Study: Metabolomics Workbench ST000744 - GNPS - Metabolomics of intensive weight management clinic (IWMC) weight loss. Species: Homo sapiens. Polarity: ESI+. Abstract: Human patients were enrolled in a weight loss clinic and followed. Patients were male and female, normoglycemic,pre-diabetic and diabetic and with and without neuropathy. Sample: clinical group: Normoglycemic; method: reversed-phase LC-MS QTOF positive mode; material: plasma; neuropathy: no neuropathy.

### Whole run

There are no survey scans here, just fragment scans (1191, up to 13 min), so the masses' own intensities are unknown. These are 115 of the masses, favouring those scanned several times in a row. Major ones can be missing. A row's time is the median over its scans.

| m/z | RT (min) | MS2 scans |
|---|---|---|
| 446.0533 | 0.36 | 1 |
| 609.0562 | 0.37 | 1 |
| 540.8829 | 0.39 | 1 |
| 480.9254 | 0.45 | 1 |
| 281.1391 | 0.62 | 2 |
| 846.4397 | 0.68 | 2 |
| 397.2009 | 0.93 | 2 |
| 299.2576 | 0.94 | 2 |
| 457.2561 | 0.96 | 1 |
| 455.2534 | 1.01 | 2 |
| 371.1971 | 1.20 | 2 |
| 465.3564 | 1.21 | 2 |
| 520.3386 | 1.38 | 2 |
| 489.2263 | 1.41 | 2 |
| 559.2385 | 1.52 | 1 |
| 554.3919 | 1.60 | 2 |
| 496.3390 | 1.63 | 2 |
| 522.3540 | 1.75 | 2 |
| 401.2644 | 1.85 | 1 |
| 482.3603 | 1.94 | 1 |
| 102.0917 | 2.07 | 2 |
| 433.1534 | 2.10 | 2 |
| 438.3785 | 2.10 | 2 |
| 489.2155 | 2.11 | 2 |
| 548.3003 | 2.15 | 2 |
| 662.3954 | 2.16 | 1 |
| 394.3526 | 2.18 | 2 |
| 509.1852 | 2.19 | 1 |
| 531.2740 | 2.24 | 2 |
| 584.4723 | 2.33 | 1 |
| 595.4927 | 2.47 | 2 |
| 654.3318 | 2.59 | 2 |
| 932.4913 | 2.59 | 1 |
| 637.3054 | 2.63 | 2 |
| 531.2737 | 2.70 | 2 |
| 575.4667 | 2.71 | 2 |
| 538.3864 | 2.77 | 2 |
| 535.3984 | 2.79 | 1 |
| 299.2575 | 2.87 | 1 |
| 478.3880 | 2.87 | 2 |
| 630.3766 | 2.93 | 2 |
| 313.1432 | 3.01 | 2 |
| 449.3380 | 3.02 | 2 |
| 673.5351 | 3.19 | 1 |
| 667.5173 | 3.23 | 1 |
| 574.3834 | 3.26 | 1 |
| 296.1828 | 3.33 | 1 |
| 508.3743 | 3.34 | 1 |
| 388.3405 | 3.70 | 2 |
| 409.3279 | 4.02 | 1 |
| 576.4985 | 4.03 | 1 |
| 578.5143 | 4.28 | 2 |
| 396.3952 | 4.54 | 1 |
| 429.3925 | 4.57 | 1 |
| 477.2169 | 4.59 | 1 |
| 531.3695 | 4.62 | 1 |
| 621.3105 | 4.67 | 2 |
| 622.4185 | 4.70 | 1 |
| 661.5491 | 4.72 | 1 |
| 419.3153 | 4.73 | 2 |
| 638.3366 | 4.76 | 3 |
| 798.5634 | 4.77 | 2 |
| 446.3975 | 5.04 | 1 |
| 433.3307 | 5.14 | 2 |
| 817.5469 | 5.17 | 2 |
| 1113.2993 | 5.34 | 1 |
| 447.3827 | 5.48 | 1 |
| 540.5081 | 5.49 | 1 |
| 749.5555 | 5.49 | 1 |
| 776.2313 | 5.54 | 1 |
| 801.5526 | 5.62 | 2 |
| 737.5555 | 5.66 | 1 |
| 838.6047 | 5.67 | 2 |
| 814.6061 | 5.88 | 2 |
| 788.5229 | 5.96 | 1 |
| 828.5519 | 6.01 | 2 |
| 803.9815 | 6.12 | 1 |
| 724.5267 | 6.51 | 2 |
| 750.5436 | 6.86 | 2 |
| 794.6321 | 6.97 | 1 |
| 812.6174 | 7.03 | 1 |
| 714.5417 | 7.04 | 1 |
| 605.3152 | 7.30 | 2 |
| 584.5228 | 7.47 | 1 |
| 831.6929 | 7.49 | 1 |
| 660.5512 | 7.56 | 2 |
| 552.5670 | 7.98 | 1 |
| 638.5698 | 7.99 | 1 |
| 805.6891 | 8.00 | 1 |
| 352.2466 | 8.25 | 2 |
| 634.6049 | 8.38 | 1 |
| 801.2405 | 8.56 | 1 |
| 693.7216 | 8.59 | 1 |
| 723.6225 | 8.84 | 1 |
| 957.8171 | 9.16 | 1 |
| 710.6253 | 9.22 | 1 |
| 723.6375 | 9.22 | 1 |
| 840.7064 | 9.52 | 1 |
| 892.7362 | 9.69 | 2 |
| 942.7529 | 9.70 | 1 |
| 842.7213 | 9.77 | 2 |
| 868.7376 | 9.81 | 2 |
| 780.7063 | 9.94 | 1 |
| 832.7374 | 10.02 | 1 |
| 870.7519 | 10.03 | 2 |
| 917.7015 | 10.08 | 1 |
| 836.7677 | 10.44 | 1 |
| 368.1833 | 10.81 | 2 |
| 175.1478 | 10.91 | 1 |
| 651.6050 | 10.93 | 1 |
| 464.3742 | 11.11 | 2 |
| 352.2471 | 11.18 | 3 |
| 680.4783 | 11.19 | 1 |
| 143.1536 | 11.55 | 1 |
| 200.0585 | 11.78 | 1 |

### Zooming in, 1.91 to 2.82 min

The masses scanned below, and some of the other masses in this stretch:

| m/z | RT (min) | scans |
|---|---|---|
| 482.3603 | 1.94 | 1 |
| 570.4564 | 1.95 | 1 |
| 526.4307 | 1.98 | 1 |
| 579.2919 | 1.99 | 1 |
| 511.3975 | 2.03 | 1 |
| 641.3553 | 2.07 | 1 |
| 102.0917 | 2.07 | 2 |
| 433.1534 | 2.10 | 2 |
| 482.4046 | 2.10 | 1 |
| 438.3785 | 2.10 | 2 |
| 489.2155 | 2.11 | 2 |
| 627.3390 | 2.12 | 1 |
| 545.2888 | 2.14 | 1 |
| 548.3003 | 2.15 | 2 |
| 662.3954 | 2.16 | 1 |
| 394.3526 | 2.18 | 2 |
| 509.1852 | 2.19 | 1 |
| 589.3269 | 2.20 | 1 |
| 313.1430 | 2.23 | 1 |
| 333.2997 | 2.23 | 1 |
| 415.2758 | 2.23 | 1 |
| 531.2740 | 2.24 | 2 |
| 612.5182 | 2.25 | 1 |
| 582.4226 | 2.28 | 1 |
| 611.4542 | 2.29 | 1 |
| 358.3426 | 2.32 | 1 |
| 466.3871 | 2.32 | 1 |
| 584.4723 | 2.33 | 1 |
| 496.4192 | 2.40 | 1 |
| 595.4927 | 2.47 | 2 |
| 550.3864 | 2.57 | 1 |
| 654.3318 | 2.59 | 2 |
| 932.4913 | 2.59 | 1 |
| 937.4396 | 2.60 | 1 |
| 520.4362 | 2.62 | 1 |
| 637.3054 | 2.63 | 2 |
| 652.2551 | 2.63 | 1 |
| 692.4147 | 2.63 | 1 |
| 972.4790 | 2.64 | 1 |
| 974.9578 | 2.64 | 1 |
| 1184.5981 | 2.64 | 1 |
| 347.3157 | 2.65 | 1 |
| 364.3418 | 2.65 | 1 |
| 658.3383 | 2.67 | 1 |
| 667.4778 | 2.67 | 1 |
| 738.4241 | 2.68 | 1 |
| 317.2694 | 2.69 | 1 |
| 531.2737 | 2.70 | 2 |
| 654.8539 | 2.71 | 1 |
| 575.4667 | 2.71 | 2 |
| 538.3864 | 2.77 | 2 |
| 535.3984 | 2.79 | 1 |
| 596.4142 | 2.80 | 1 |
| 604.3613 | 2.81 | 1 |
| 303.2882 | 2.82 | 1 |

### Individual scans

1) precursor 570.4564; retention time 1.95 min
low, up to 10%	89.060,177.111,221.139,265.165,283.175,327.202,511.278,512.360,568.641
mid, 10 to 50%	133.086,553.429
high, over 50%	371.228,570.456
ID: C29H64NO9+; most likely C29H60O9 as [M+NH4]+. No structure assigned.
Ranked candidates for C29H60O9 [M+NH4]+: 23% CCCCCCCCCCCC(C)OCCOCCOCCOCCOCCOCCOCCOCCO; 6% CCCCCCCCCCCCCOCCOCCOCCOCCOCCOCCOCCOCCO; 3% CCCCCCC(CCCCCC)OCCOCCOCCOCCOCCOCCOCCOCCO (in silico); 68% not listed
Assigned peaks: m/z 89.060 C4H9O2+; m/z 133.086 C6H13O3+; m/z 177.111 C8H17O4+; m/z 221.139 C10H21O5+; m/z 327.202 C14H31O8+; m/z 371.228 C16H35O9+; m/z 553.429 C29H61O9+; m/z 570.456 C29H64NO9+ precursor

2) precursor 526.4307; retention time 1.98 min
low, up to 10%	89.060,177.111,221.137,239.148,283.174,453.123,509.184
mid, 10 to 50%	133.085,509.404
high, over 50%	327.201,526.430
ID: C27H60NO8+; most likely C27H56O8 as [M+NH4]+. No structure assigned. Class: Organooxygen compounds.
Assigned peaks: m/z 327.201 C14H31O8+; m/z 509.404 C27H57O8+; m/z 526.430 C27H60NO8+ precursor

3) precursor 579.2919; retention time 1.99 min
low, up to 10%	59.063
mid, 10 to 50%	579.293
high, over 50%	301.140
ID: Composition C32H44NaO8+; not identified further.
Assigned peaks: m/z 301.140 C16H22NaO4+; m/z 579.293 C32H44NaO8+ precursor

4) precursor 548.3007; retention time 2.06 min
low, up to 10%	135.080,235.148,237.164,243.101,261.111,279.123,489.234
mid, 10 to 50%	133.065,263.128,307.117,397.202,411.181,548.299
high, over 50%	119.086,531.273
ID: C33H42NO6+; most likely C33H38O6 as [M+NH4]+. No structure assigned.
Assigned peaks: m/z 119.086 C9H11+; m/z 133.065 C9H9O+; m/z 235.148 C18H19+; m/z 263.128 C15H19O4+; m/z 307.117 C16H19O6+; m/z 397.202 C24H29O5+; m/z 411.181 C24H27O6+; m/z 531.273 C33H39O6+; m/z 548.299 C33H42NO6+ precursor

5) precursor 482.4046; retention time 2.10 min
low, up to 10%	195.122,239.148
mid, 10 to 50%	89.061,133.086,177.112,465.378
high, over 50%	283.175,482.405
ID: C25H56NO7+; most likely C25H52O7 as [M+NH4]+. No structure assigned.
Ranked candidates for C25H52O7 [M+NH4]+: 22% CCCCCCCCCCCCCOCCOCCOCCOCCOCCOCCO; 10% CCCCCCCCCCCC(C)OCCOCCOCCOCCOCCOCCO (in silico); 68% not listed
Assigned peaks: m/z 283.175 C12H27O7+; m/z 465.378 C25H53O7+; m/z 482.405 C25H56NO7+ precursor

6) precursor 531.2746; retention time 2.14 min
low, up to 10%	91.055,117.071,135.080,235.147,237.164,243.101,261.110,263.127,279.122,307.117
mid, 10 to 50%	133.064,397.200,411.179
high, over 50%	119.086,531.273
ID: Appears at about the same time as scan 4, and together they fit one molecule, C33H38O6, as [M+NH4]+ there and [M+H]+ here. The ion is then C33H39O6+.
Assigned peaks: m/z 119.086 C9H11+; m/z 133.064 C9H9O+; m/z 243.101 C15H15O3+; m/z 263.127 C15H19O4+; m/z 307.117 C16H19O6+; m/z 397.200 C24H29O5+; m/z 411.179 C24H27O6+; m/z 531.273 C33H39O6+ precursor

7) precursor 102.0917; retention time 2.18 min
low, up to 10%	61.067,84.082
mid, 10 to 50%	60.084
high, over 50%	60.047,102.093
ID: Ion formula probably C5H12NO+.

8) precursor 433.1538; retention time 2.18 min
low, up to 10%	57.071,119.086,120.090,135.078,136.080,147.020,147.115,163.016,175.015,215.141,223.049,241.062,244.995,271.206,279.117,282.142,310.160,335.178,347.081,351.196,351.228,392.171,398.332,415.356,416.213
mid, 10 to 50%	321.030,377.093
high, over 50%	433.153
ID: Losses from the precursor: C4H8 to 377.093, H3PO4 to 335.178. Small ions: 119.086 C9H11+.

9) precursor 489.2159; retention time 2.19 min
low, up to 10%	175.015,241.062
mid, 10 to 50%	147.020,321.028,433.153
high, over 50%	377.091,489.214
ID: Ion formula probably C23H39O7P2+. Another ion of the same compound would help confirm this.
Assigned peaks: m/z 147.020 C5H8O3P+; m/z 321.028 C11H15O7P2+; m/z 377.091 C15H23O7P2+; m/z 433.153 C19H31O7P2+; m/z 489.214 C23H39O7P2+ precursor

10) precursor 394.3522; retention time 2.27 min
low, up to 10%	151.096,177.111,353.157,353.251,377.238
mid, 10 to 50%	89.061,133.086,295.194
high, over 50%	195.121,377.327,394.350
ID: Ion formula probably C21H48NO5+. The call may need more than this one scan.
Ranked candidates for C21H44O5 [M+NH4]+: 10% 2-[2-[2-(2-tridecoxyethoxy)ethoxy]ethoxy]ethanol, CCCCCCCCCCCCCOCCOCCOCCOCCO; 90% not listed
Assigned peaks: m/z 377.327 C21H45O5+; m/z 394.350 C21H48NO5+ precursor

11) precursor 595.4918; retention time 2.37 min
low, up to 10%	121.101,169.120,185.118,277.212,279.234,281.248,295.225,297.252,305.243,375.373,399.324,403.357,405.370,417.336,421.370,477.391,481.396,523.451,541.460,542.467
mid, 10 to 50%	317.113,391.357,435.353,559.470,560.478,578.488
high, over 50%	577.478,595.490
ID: Ion formula probably C36H67O6+. This scan alone may not settle the call.

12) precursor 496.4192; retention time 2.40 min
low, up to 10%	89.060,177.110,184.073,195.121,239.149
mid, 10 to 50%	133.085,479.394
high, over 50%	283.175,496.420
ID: C26H58NO7+; most likely C26H54O7 as [M+NH4]+. No structure assigned. Class: Organooxygen compounds.
Assigned peaks: m/z 283.175 C12H27O7+; m/z 479.394 C26H55O7+; m/z 496.420 C26H58NO7+ precursor

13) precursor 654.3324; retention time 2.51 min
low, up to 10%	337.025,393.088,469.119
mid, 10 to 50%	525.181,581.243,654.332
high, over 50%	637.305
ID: Tentatively CC(C)(C)c1ccc(OP2(=O)OCC3(CO2)COP(=O)(Oc2ccc(C(C)(C)C)cc2C(C)(C)C)OC3)c(C(C)(C)C)c1 (C33H50O8P2, [M+NH4]+).
Ranked candidates for C33H50O8P2 [M+NH4]+: 63% CC(C)(C)c1ccc(OP2(=O)OCC3(CO2)COP(=O)(Oc2ccc(C(C)(C)C)cc2C(C)(C)C)OC3)c(C(C)(C)C)c1; 37% not listed
Assigned peaks: m/z 393.088 C15H23O8P2+; m/z 525.181 C25H35O8P2+; m/z 581.243 C29H43O8P2+; m/z 637.305 C33H51O8P2+; m/z 654.332 C33H54NO8P2+ precursor

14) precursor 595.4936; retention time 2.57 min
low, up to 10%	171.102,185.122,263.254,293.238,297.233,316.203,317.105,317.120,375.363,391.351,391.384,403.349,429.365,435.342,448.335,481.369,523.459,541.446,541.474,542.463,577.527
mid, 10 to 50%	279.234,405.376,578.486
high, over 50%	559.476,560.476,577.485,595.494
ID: Ion formula probably C36H67O6+. The call may need more than this one scan.

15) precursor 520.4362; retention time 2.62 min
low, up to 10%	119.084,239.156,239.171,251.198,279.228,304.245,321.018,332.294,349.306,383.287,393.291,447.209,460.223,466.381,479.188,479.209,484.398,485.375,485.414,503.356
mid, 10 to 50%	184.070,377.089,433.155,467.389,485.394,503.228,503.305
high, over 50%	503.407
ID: Ion formula probably C32H58NO4+.
Assigned peaks: m/z 332.294 C22H38NO+; m/z 467.389 C32H51O2+; m/z 503.407 C32H55O4+

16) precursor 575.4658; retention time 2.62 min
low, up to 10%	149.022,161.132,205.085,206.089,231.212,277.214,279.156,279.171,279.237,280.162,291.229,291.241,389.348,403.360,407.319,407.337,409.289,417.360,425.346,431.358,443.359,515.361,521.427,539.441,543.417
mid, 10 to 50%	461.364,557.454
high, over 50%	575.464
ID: Composition C36H63O5+; not identified further. Another ion of the same compound would help confirm this.
Assigned peaks: m/z 161.132 C12H17+; m/z 205.085 C12H13O3+; m/z 277.214 C18H29O2+; m/z 417.360 C24H49O5+; m/z 461.364 C29H49O4+; m/z 557.454 C36H61O4+; m/z 575.464 C36H63O5+ precursor

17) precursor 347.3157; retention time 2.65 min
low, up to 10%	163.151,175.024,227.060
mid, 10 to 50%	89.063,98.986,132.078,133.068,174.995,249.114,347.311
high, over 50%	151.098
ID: Ion formula probably C20H43O4+. This scan alone may not settle the call.

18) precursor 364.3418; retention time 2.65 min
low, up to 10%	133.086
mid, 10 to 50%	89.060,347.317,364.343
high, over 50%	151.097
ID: Likely 2-[2-(2-tetradecoxyethoxy)ethoxy]ethanol, CCCCCCCCCCCCCCOCCOCCOCCO or a close isomer (C20H42O4, [M+NH4]+).
Assigned peaks: m/z 151.097 C6H15O4+; m/z 347.317 C20H43O4+; m/z 364.343 C20H46NO4+ precursor

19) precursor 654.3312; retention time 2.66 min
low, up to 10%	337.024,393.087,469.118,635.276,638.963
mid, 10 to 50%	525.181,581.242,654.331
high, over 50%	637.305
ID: Tentatively CC(C)(C)c1ccc(OP2(=O)OCC3(CO2)COP(=O)(Oc2ccc(C(C)(C)C)cc2C(C)(C)C)OC3)c(C(C)(C)C)c1 (C33H50O8P2, [M+NH4]+).
Ranked candidates for C33H50O8P2 [M+NH4]+: 63% CC(C)(C)c1ccc(OP2(=O)OCC3(CO2)COP(=O)(Oc2ccc(C(C)(C)C)cc2C(C)(C)C)OC3)c(C(C)(C)C)c1; 37% not listed
Assigned peaks: m/z 393.087 C15H23O8P2+; m/z 525.181 C25H35O8P2+; m/z 581.242 C29H43O8P2+; m/z 637.305 C33H51O8P2+; m/z 654.331 C33H54NO8P2+ precursor

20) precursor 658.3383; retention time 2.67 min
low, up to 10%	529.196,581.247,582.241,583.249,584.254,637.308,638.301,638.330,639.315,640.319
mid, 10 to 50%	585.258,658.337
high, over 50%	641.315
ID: Losses from the precursor: NH3 to 641.315. Ranked ion formulas (unconfirmed): C27H52N3O15+, score 0.15.

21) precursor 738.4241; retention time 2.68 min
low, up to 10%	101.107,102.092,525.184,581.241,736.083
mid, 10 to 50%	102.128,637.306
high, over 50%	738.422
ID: Small ions: 102.128 C6H16N+, 102.092 C5H12NO+, 101.107 C5H13N2+.

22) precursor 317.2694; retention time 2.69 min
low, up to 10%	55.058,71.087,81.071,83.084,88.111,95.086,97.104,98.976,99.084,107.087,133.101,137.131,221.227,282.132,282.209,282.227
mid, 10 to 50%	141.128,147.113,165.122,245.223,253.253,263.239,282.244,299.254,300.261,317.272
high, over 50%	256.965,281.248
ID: Composition C18H37O4+; not identified further. This scan alone may not settle the call.

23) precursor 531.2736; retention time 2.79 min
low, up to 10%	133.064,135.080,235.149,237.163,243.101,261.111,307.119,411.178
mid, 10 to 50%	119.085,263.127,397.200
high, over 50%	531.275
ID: Ranked ion formulas (unconfirmed): C33H39O6+, score 0.54. If C33H39O6+: peaks explained: 411.178 C24H27O6+, 397.200 C24H29O5+, 307.119 C16H19O6+, 263.127 C15H19O4+, 243.101 C15H15O3+, 235.149 C18H19+, 133.064 C9H9O+, 119.085 C9H11+.

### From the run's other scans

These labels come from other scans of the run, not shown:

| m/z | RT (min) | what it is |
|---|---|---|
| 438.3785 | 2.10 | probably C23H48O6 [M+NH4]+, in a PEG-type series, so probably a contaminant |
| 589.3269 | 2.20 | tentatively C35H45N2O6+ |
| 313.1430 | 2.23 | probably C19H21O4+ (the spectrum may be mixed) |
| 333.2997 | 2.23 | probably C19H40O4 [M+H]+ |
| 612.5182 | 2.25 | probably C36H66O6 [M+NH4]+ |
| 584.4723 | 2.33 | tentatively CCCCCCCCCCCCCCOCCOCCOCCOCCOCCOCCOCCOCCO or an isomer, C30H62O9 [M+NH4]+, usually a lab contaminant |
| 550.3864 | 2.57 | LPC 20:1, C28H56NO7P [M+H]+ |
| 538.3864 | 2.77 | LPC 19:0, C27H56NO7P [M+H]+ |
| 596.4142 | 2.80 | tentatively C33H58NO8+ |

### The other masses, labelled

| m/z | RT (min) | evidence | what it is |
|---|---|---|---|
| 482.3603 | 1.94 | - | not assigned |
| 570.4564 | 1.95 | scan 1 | probably C29H60O9 [M+NH4]+, in a PEG-type series, so probably a contaminant |
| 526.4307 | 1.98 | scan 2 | probably C27H56O8 [M+NH4]+, in a PEG-type series, so probably a contaminant |
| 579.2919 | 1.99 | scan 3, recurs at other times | C32H44NaO8+ (perhaps background, or a peak's tail) |
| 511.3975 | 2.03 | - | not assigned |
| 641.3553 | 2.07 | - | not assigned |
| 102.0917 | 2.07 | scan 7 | tentatively C5H12NO+ |
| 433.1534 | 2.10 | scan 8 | not assigned |
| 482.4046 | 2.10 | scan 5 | probably C25H52O7 [M+NH4]+, in a PEG-type series, so probably a contaminant |
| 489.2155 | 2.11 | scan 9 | tentatively C23H39O7P2+ |
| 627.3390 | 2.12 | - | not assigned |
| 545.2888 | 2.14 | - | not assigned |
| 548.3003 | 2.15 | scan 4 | probably C33H38O6 [M+NH4]+ |
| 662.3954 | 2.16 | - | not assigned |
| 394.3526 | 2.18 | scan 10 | tentatively C21H48NO5+, in a PEG-type series, so probably a contaminant |
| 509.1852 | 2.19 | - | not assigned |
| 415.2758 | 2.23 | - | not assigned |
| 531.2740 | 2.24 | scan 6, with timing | probably [M+H]+ of the molecule that gives 548.3003 (C33H38O6) |
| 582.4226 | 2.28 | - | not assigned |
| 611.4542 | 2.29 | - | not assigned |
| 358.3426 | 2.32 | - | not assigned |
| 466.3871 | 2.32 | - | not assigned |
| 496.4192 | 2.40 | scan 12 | probably C26H54O7 [M+NH4]+, in a PEG-type series, so probably a contaminant |
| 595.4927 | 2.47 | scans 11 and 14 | tentatively C36H67O6+ |
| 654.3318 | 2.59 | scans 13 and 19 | tentatively CC(C)(C)c1ccc(OP2(=O)OCC3(CO2)COP(=O)(Oc2ccc(C(C)(C)C)cc2C(C)(C)C)OC3)c(C(C)(C)C)c1, C33H50O8P2 [M+NH4]+, usually a lab contaminant |
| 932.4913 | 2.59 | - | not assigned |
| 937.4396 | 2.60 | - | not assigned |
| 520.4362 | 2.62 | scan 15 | tentatively C32H58NO4+ |
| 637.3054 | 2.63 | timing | probably [M+H]+ of the molecule that gives 654.3318 (C33H50O8P2), usually a lab contaminant |
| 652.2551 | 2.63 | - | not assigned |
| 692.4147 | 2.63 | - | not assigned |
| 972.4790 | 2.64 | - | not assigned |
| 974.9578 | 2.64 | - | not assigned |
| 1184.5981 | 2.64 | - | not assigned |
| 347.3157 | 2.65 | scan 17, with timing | probably [M+H]+ of the molecule that gives 364.3418 (likely 2-[2-(2-tetradecoxyethoxy)ethoxy]ethanol or an isomer), usually a lab contaminant |
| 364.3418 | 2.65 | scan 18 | likely 2-[2-(2-tetradecoxyethoxy)ethoxy]ethanol or an isomer, C20H42O4 [M+NH4]+, usually a lab contaminant |
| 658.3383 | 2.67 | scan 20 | not assigned |
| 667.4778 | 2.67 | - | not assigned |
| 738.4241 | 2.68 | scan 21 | not assigned |
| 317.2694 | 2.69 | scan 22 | probably C18H37O4+ |
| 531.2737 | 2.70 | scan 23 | not assigned |
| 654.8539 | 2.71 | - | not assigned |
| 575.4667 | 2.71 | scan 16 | probably C36H63O5+ |
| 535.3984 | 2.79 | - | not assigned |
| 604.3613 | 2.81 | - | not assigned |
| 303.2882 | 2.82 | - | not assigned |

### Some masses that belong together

- At 2.15 min, 2 masses probably come from one molecule, C33H38O6: 548.3003 [M+NH4]+ and 531.2740 [M+H]+.
- At 2.59 min, 2 masses probably come from one molecule, tentatively CC(C)(C)c1ccc(OP2(=O)OCC3(CO2)COP(=O)(Oc2ccc(C(C)(C)C)cc2C(C)(C)C)OC3)c(C(C)(C)C)c1 (C33H50O8P2), usually a lab contaminant: 654.3318 [M+NH4]+ and 637.3054 [M+H]+.
- At 2.65 min, 2 masses probably come from one molecule, likely 2-[2-(2-tetradecoxyethoxy)ethoxy]ethanol or an isomer (C20H42O4), usually a lab contaminant: 364.3418 [M+NH4]+ and 347.3157 [M+H]+.